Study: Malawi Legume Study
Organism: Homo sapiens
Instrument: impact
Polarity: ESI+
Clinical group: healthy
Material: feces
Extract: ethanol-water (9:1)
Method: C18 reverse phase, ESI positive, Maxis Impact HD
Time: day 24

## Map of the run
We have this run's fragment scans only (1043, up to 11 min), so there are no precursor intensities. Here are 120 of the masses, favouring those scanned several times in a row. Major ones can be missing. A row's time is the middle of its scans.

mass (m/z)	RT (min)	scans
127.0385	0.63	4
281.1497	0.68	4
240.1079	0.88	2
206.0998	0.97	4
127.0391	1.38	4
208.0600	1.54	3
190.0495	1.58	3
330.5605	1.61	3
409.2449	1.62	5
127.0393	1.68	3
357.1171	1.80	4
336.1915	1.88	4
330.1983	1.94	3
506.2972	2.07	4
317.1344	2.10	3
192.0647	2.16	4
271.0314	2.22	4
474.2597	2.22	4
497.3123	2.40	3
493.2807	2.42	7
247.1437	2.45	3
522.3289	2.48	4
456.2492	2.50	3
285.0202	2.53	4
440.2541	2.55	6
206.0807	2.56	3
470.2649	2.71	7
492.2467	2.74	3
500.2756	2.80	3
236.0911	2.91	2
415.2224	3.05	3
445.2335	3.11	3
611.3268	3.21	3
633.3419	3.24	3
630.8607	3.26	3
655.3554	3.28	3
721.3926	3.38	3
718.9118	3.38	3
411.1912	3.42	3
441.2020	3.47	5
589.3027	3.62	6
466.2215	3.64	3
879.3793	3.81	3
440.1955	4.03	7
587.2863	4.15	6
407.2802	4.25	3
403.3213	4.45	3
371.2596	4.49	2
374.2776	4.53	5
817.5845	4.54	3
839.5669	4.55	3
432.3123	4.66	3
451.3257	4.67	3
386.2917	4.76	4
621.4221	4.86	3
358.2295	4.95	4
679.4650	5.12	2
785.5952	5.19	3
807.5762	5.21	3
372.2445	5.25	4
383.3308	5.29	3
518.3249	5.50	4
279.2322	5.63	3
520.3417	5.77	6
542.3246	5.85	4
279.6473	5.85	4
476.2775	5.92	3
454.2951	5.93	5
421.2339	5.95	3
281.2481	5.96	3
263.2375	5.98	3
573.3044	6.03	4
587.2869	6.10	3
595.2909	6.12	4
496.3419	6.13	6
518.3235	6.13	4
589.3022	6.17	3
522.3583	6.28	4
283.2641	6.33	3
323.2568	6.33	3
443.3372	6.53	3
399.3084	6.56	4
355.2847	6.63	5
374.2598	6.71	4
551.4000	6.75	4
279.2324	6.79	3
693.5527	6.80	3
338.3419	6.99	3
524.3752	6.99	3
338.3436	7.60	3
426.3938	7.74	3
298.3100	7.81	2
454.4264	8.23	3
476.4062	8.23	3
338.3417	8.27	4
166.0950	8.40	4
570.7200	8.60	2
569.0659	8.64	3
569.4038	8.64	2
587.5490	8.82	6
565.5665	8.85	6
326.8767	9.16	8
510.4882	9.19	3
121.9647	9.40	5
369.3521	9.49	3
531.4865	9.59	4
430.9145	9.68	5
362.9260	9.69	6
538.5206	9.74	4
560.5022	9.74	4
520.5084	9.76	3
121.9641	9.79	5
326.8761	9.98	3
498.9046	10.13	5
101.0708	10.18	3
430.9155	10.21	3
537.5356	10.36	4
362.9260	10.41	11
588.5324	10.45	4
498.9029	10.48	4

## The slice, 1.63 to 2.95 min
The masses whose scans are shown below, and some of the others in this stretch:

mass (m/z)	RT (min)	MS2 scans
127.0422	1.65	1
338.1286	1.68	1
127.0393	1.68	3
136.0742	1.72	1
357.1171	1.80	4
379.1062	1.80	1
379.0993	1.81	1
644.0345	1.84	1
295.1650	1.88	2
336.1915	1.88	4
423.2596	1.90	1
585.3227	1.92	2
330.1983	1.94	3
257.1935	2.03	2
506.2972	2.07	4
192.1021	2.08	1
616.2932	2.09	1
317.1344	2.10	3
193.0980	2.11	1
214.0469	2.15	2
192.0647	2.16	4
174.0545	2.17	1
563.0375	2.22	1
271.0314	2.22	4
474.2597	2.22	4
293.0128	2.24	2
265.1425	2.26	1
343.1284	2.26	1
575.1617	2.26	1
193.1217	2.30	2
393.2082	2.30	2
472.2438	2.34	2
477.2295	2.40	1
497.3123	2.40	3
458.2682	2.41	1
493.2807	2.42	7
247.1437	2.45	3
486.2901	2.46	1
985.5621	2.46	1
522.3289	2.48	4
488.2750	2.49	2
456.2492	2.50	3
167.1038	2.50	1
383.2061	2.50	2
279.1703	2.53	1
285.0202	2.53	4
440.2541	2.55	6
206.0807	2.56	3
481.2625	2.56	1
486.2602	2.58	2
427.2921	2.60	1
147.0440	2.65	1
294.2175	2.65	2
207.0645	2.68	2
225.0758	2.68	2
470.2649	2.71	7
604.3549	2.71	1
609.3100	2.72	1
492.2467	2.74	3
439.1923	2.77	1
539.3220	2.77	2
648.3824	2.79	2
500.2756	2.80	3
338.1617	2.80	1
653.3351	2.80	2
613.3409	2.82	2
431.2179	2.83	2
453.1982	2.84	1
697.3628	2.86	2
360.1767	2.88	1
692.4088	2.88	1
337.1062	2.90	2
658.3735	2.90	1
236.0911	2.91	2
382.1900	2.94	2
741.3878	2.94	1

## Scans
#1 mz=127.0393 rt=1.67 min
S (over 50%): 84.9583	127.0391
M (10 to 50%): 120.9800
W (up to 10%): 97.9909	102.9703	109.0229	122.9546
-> Likely inorganic or metal-containing ion. Confidence 0.80.

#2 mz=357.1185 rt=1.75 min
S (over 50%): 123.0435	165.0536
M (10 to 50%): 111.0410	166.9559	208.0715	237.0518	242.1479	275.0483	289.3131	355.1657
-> Ion C16H21O9+, likely [M+H]+ of C16H20O9; structure open. Confidence 0.79.
Assigned peaks: 123.0435: C7H7O2+; 165.0536: C9H9O3+
Chance of each structure for C16H20O9 [M+H]+: O=C(CCc1ccc(O)c(O)c1)OC1CC(O)(C(=O)O)CC(O)C1O (0.27); other (0.73)

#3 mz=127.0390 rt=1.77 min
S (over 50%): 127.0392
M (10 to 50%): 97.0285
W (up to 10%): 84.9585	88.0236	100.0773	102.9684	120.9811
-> Tentative composition C6H7O3+. This spectrum alone may not be enough to confirm it.

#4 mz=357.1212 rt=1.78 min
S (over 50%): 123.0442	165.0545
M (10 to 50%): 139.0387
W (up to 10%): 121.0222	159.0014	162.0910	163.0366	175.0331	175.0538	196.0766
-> Tentative composition C16H21O9+. This scan alone may not settle the call. Confidence 0.71.
Assigned peaks: 123.0442: C7H7O2+; 139.0387: C7H7O3+; 165.0545: C9H9O3+
Chance of each structure for C16H20O9 [M+H]+: O=C(CCc1ccc(O)c(O)c1)OC1CC(O)(C(=O)O)CC(O)C1O (0.13); other (0.87)

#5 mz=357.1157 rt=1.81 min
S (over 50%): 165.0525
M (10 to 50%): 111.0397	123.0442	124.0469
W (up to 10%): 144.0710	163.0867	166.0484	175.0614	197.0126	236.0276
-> Tentative composition C16H21O9+. This scan alone may not settle the call. Much of the strong signal is not assigned to this ion.

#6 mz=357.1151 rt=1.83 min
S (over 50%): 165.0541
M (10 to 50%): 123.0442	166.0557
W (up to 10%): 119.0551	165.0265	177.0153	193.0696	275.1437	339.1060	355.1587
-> Tentative composition C16H21O9+. This scan alone may not settle the call. Confidence 0.62.
Assigned peaks: 123.0442: C7H7O2+; 165.0541: C9H9O3+; 193.0696: C7H13O6+; 339.1060: C16H19O8+ (H2O lost)
Chance of each structure for C16H20O9 [M+H]+: O=C(CCc1ccc(O)c(O)c1)OC1CC(O)(C(=O)O)CC(O)C1O (0.11); other (0.89)

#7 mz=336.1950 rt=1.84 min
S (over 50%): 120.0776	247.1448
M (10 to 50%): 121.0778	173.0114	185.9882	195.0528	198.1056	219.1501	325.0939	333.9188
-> Tentative composition C17H26N3O4+. This scan alone may not settle the call. Much of the strong signal is not assigned to this ion.

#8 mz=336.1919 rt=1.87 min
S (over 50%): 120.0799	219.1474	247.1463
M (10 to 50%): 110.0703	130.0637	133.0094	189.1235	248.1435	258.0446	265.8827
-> Tentative composition C17H26N3O4+.

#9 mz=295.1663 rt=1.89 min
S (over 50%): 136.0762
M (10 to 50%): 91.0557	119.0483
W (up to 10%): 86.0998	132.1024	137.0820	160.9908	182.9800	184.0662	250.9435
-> [M+H]+ of C15H22N2O4; a weak lead is H-Tyr-Ile-OH, CCC(C)C(NC(=O)C(N)Cc1ccc(O)cc1)C(=O)O or something close to it. Confidence 0.58. Class: Carboxylic acids and derivatives.
Assigned peaks: 119.0483: C8H7O+; 132.1024: C6H14NO2+; 136.0762: C8H10NO+

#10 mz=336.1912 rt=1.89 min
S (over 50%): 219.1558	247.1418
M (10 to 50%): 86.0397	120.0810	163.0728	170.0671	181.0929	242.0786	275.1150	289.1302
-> Tentative composition C17H26N3O4+. This scan alone may not settle the call.

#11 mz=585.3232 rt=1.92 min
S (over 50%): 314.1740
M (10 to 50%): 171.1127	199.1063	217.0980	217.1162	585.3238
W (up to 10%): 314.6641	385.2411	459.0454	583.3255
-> Ion C26H45N6O9+, likely [M+H]+ of C26H44N6O9; structure open. Confidence 0.89. Class: Polypeptides. This scan alone may not settle the call.
Assigned peaks: 171.1127: C8H15N2O2+; 217.0980: C12H13N2O2+; 314.1740: C19H24NO3+; 585.3238: C26H45N6O9+ (precursor)
Chance of each structure for C26H44N6O9 [M+H]+: CC(N)C(=O)NC(C(=O)NC(C(=O)N1CCCC1C(=O)N1CCCC1C(=O)NC(C(=O)O)C(C)O)C(C)O)C(C)C (in silico) (0.12); other (0.88)

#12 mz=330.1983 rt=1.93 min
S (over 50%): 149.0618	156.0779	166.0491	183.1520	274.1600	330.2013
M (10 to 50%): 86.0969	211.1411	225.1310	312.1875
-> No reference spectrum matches. No confident formula. Mass differences fit H2O to 312.1875. By mass alone: 86.0969 C5H12N+. Often a marker: 86.0969 (leucine or isoleucine immonium); isomers are possible.

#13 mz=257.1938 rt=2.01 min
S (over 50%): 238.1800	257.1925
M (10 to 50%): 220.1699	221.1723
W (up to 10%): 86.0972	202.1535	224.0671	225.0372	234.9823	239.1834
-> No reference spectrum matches. No confident formula. By mass alone: 86.0972 C5H12N+. Often a marker: 86.0972 (leucine or isoleucine immonium); isomers are possible.

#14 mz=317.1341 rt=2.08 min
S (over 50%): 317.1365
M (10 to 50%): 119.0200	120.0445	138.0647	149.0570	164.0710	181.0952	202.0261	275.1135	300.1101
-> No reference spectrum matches. Ranked ion formulas (unconfirmed): C13H21N2O7+ 0.71. Under C13H21N2O7+: peaks explained: 300.1101 C13H18NO7+, 275.1135 C12H19O7+, 164.0710 C9H10NO2+, 149.0570 C4H9N2O4+, 120.0445 C7H6NO+.

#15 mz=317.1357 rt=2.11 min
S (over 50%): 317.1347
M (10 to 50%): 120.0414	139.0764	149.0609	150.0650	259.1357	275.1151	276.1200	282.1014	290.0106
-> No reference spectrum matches. Ranked ion formulas (unconfirmed): C12H22N4O4P+ 0.11.

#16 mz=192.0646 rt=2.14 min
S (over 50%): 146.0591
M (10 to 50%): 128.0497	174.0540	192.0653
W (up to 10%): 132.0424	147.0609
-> [M+H]+ of C10H9NO3, probably (2-oxo-2,3-dihydro-1H-indol-3-yl)acetic acid, O=C(O)CC1C(O)=Nc2ccccc21. Confidence 0.78. Class: Indoles and derivatives.
Assigned peaks: 128.0497: C9H6N+ (CH2O2 + H2O lost); 146.0591: C9H8NO+ (CH2O2 lost); 174.0540: C10H8NO2+ (H2O lost); 192.0653: C10H10NO3+ (precursor)
Chance of each structure for C10H9NO3 [M+H]+: (2-oxo-2,3-dihydro-1H-indol-3-yl)acetic acid, O=C(O)CC1C(O)=Nc2ccccc21 (0.78); 4-hydroxy-1,2-dihydroquinoline-2-carboxylic acid, O=C(O)C1C=C(O)c2ccccc2N1 (0.03); other (0.19)

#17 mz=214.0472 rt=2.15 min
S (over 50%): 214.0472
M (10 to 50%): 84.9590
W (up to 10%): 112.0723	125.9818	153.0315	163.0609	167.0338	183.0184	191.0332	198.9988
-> Appears at about the same time as scan 16, and together they fit one molecule, C10H9NO3, as [M+H]+ there and [M+Na]+ here. The ion is then C10H9NNaO3+.

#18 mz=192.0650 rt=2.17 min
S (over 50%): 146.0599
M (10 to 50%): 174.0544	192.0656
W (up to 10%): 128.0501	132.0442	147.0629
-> [M+H]+ of C10H9NO3, probably (2-oxo-2,3-dihydro-1H-indol-3-yl)acetic acid, O=C(O)CC1C(O)=Nc2ccccc21. Confidence 0.78. Class: Indoles and derivatives.
Assigned peaks: 128.0501: C9H6N+ (CH2O2 + H2O lost); 146.0599: C9H8NO+ (CH2O2 lost); 174.0544: C10H8NO2+ (H2O lost); 192.0656: C10H10NO3+ (precursor)
Chance of each structure for C10H9NO3 [M+H]+: (2-oxo-2,3-dihydro-1H-indol-3-yl)acetic acid, O=C(O)CC1C(O)=Nc2ccccc21 (0.78); 4-hydroxy-1,2-dihydroquinoline-2-carboxylic acid, O=C(O)C1C=C(O)c2ccccc2N1 (0.03); other (0.19)

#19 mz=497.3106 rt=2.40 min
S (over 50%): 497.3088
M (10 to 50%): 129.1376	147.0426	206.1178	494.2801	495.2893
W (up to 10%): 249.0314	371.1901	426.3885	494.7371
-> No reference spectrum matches. No confident formula. By mass alone: 129.1376 C7H17N2+.

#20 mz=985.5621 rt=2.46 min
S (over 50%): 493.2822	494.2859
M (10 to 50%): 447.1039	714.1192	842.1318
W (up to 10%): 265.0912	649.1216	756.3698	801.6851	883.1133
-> Tentative composition C56H73N8O8+. This ion alone may not settle the call. Confidence 0.53.

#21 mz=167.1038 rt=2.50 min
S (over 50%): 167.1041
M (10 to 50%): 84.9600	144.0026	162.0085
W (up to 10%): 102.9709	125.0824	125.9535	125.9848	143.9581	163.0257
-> Likely inorganic or metal-containing ion. This scan alone may not settle the call. Confidence 0.65.

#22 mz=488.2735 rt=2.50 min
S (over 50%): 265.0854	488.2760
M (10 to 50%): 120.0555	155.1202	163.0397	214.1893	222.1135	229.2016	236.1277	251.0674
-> Ion C26H38N3O6+, likely [M+H]+ of C26H37N3O6; structure open. Confidence 0.79. Class: Phenols. This scan alone may not settle the call.
Assigned peaks: 120.0555: C6H6N3+; 163.0397: C9H7O3+; 222.1135: C12H16NO3+; 236.1277: C13H18NO3+; 251.0674: C11H11N2O5+; 265.0854: C17H13O3+; 488.2760: C26H38N3O6+ (precursor)

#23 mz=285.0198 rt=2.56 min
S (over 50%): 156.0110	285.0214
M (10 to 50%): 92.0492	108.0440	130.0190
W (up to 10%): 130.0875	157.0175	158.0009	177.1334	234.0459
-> [M+H]+ of C10H9ClN4O2S, probably Sulfachloropyridazine, Nc1ccc(S(=O)(=O)Nc2ccc(Cl)nn2)cc1. Confidence 0.84. Class: Benzene and substituted derivatives.
Assigned peaks: 92.0492: C6H6N+ from *c1ccc(N)cc1; 108.0440: C6H6NO+; 156.0110: C6H6NO2S+ from *S(=O)(=O)c1ccc(N)cc1; 285.0214: C10H10ClN4O2S+ (precursor)
Chance of each structure for C10H9ClN4O2S [M+H]+: Sulfachloropyridazine, Nc1ccc(S(=O)(=O)Nc2ccc(Cl)nn2)cc1 (0.84); Sulfaclozine, Nc1ccc(S(=O)(=O)Nc2cncc(Cl)n2)cc1 (0.04); other (0.12)

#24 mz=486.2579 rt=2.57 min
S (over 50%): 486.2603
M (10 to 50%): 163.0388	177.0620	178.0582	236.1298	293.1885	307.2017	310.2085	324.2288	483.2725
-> Ion C26H36N3O6+, likely [M+H]+ of C26H35N3O6; structure open. This scan alone may not settle the call. Confidence 0.86.
Assigned peaks: 163.0388: C9H7O3+; 236.1298: C13H18NO3+; 307.2017: C17H27N2O3+; 324.2288: C17H30N3O3+; 486.2603: C26H36N3O6+ (precursor)
Chance of each structure for C26H35N3O6 [M+H]+: COc1cc(CCC(=O)NCCCNCCCCNC(=O)C=Cc2ccc(O)c(O)c2)ccc1O (in silico) (0.08); COc1cc(CCC(=O)NCCCCNCCCNC(=O)C=Cc2ccc(O)c(O)c2)ccc1O (in silico) (0.05); O=C(C=Cc1ccc(O)c(O)c1)NCCCCNCCCCNC(=O)CCc1ccc(O)c(O)c1 (in silico) (0.04); other (0.83)

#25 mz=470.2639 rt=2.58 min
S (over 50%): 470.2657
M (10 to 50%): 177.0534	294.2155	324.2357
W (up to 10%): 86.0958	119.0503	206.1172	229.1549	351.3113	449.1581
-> Tentative composition C26H36N3O5+. This scan alone may not settle the call.

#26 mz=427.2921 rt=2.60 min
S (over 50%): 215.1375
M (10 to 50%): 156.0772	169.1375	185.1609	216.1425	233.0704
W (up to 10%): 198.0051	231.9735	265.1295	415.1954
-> Ion C21H39N4O5+, likely [M+H]+ of C21H38N4O5; structure open. Confidence 0.90. Class: Polypeptides. This scan alone may not settle the call.
Assigned peaks: 156.0772: C6H10N3O2+; 215.1375: C10H19N2O3+
Chance of each structure for C21H38N4O5 [M+H]+: CC(C)CC(NC(=O)C(N)C(C)C)C(=O)N1CCCC1C(=O)NC(C(=O)O)C(C)C (0.18); CCC(C)C(NC(=O)C(N)C(C)C)C(=O)N1CCCC1C(=O)NC(C(=O)O)C(C)C (in silico) (0.07); other (0.75)

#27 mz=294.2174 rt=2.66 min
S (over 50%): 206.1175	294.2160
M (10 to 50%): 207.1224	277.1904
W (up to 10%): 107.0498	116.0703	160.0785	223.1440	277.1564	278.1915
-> Ion C16H28N3O2+, likely [M+H]+ of C16H27N3O2; structure open. This scan alone may not settle the call. Confidence 0.72.
Assigned peaks: 107.0498: C7H7O+; 116.0703: C5H10NO2+; 206.1175: C12H16NO2+ (C4H12N2 lost); 223.1440: C12H19N2O2+ (C4H9N lost); 277.1904: C16H25N2O2+ (NH3 lost); 294.2160: C16H28N3O2+ (precursor)

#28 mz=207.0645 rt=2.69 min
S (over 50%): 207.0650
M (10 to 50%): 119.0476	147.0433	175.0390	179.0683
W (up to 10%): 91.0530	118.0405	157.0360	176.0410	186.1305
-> [M+H-H2O]+ of C11H12O5, probably Sinapic acid, COc1cc(C=CC(=O)O)cc(OC)c1O. Confidence 0.80. Class: Cinnamic acids and derivatives. This scan alone may not settle the call.
Assigned peaks: 91.0530: C7H7+ benzyl/tropylium; 147.0433: C9H7O2+ coumaroyl acylium; 175.0390: C10H7O3+ (CH4O lost); 207.0650: C11H11O4+ (precursor)
Chance of each structure for C11H12O5 [M+H-H2O]+: Sinapic acid, COc1cc(C=CC(=O)O)cc(OC)c1O (0.80); other (0.20)

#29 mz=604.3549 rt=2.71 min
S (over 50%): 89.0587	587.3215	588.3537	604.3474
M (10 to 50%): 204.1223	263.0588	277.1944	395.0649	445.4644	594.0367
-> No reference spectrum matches. No confident formula. By mass alone: 89.0587 C4H9O2+. Often a marker: 89.0587 (polyethylene glycol unit); isomers are possible.

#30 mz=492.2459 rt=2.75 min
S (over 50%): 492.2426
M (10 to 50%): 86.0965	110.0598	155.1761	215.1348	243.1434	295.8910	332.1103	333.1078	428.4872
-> Tentative composition C23H34N5O7+. This scan alone may not settle the call. Confidence 0.55.
Assigned peaks: 86.0965: C5H12N+; 110.0598: C6H8NO+; 243.1434: C10H19N4O3+; 333.1078: C16H17N2O6+; 492.2426: C23H34N5O7+ (precursor)

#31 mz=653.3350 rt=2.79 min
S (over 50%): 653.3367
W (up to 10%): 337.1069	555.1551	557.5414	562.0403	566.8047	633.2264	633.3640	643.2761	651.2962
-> Tentative composition C28H54NaO15+. This ion alone may not settle the call.

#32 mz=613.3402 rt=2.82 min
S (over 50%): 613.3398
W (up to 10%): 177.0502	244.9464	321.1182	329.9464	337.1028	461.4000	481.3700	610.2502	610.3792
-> Ion formula C26H54NaO14+; adduct and structure open. This ion alone may not settle the call.

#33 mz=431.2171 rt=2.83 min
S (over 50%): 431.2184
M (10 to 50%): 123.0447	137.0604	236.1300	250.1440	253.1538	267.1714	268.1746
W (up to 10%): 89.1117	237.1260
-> Tentative composition C23H31N2O6+. Confidence 0.55.
Assigned peaks: 123.0447: C7H7O2+; 137.0604: C8H9O2+; 236.1300: C13H18NO3+; 237.1260: C17H17O+; 250.1440: C14H20NO3+; 253.1538: C13H21N2O3+; 267.1714: C14H23N2O3+; 431.2184: C23H31N2O6+ (precursor)

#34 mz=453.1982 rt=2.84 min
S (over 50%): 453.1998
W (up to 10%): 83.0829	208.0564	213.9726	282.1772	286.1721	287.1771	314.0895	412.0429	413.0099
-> Tentative composition C23H30N2NaO6+. This ion alone may not settle the call.

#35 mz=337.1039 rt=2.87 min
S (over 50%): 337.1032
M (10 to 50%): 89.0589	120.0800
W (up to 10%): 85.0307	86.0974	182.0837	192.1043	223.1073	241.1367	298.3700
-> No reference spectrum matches. No confident formula. By mass alone: 89.0589 C4H9O2+, 86.0974 C5H12N+. Often a marker: 89.0589 (polyethylene glycol unit), 86.0974 (leucine or isoleucine immonium); isomers are possible.

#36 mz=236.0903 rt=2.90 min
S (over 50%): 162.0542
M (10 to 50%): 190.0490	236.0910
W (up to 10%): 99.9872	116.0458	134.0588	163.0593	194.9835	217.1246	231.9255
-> Ion C12H14NO4+, likely [M+H]+ of C12H13NO4; structure open. This scan alone may not settle the call. Confidence 0.84.
Assigned peaks: 134.0588: C8H8NO+; 162.0542: C9H8NO2+ (C3H6O2 lost); 190.0490: C10H8NO3+ (C2H6O lost); 236.0910: C12H14NO4+ (precursor)

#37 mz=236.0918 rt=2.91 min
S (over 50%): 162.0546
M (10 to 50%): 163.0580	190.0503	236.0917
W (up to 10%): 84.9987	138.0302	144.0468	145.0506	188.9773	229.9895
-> Ion C12H14NO4+, likely [M+H]+ of C12H13NO4; structure open. This scan alone may not settle the call. Confidence 0.90.
Assigned peaks: 145.0506: C6H9O4+ (C6H5N lost); 162.0546: C9H8NO2+ (C3H6O2 lost); 190.0503: C10H8NO3+ (C2H6O lost); 236.0917: C12H14NO4+ (precursor)

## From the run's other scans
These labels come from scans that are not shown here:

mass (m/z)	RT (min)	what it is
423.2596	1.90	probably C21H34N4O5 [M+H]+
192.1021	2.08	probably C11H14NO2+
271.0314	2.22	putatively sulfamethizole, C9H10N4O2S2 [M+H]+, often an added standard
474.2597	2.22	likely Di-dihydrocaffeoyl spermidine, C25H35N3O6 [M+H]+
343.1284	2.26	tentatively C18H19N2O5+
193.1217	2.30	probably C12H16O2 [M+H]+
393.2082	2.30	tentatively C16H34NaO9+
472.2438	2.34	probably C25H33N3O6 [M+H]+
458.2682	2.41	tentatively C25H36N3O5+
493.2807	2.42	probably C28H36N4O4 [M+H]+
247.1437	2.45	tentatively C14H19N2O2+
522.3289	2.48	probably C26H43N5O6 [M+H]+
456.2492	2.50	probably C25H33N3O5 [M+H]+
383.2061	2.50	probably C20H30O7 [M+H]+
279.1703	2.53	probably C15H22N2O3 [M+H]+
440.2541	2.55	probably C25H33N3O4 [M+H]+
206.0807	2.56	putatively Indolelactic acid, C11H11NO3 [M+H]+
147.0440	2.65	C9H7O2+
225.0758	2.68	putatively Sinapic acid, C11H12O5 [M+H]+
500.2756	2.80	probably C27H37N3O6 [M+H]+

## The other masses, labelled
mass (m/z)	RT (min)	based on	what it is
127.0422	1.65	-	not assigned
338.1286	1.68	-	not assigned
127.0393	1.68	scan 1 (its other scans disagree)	probably an inorganic or metal-containing ion
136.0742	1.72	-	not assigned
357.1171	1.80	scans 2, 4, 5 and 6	probably C16H20O9 [M+H]+
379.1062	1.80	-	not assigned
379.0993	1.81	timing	probably [M+Na]+ of the molecule that gives 357.1171 (C16H20O9)
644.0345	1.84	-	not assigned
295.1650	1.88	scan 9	tentatively H-Tyr-Ile-OH or an isomer, C15H22N2O4 [M+H]+
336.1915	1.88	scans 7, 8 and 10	tentatively C17H26N3O4+ (the spectrum may be mixed)
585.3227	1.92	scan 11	probably C26H44N6O9 [M+H]+
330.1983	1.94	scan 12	not assigned
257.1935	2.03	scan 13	not assigned
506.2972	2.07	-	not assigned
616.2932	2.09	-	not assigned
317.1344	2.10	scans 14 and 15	not assigned
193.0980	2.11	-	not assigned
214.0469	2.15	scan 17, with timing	probably [M+Na]+ of the molecule that gives 192.0647 (likely (2-oxo-2,3-dihydro-1H-indol-3-yl)acetic acid)
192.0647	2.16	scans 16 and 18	likely (2-oxo-2,3-dihydro-1H-indol-3-yl)acetic acid, C10H9NO3 [M+H]+
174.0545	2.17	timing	probably [M+H-H2O]+ of the molecule that gives 192.0647 (likely (2-oxo-2,3-dihydro-1H-indol-3-yl)acetic acid)
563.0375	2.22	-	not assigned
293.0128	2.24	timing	probably [M+Na]+ of the molecule that gives 271.0314 (putatively sulfamethizole), often an added standard
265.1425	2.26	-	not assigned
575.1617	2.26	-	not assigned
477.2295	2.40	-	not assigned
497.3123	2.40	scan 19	not assigned
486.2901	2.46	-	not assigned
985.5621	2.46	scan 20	tentatively C56H73N8O8+
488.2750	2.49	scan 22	probably C26H37N3O6 [M+H]+
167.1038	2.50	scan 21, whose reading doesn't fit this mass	not assigned
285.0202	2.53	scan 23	likely Sulfachloropyridazine, C10H9ClN4O2S [M+H]+, often an added standard
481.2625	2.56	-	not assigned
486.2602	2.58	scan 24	probably C26H35N3O6 [M+H]+
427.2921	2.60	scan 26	probably C21H38N4O5 [M+H]+
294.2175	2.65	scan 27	probably C16H27N3O2 [M+H]+
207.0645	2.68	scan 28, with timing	probably [M+H-H2O]+ of the molecule that gives 225.0758 (putatively Sinapic acid)
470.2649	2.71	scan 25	tentatively C26H36N3O5+
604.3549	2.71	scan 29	not assigned
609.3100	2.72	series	likely a PEG-type polymer or detergent, one of a series 44.026 Da apart in neutral mass
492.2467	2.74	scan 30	tentatively C23H34N5O7+
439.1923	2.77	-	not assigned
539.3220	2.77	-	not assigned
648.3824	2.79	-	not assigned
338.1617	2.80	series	likely a PEG-type polymer or detergent, one of a series 44.026 Da apart in neutral mass
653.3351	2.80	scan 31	tentatively C28H54NaO15+, in a PEG-type series, so probably a contaminant
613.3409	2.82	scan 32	probably C26H54NaO14+
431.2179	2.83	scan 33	tentatively C23H31N2O6+
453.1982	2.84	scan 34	tentatively C23H30N2NaO6+
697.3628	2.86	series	likely a PEG-type polymer or detergent, one of a series 44.026 Da apart in neutral mass
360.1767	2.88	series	likely a PEG-type polymer or detergent, one of a series 44.026 Da apart in neutral mass
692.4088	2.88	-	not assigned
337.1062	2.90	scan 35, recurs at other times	not assigned (perhaps background, or a peak's tail)
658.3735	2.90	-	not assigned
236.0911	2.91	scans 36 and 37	probably C12H13NO4 [M+H]+
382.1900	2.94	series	likely a PEG-type polymer or detergent, one of a series 44.026 Da apart in neutral mass
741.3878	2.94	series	likely a PEG-type polymer or detergent, one of a series 44.026 Da apart in neutral mass

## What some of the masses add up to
- At 1.80 min, 2 masses probably come from one molecule, C16H20O9: 357.1171 [M+H]+ and 379.0993 [M+Na]+.
- At 2.16 min, 3 masses probably come from one molecule, likely (2-oxo-2,3-dihydro-1H-indol-3-yl)acetic acid (C10H9NO3): 192.0647 [M+H]+, 214.0469 [M+Na]+ and 174.0545 [M+H-H2O]+.
- At 2.22 min, 2 masses probably come from one molecule, putatively sulfamethizole (C9H10N4O2S2), often an added standard: 271.0314 [M+H]+ and 293.0128 [M+Na]+.
- At 2.68 min, 2 masses probably come from one molecule, putatively Sinapic acid (C11H12O5): 225.0758 [M+H]+ and 207.0645 [M+H-H2O]+.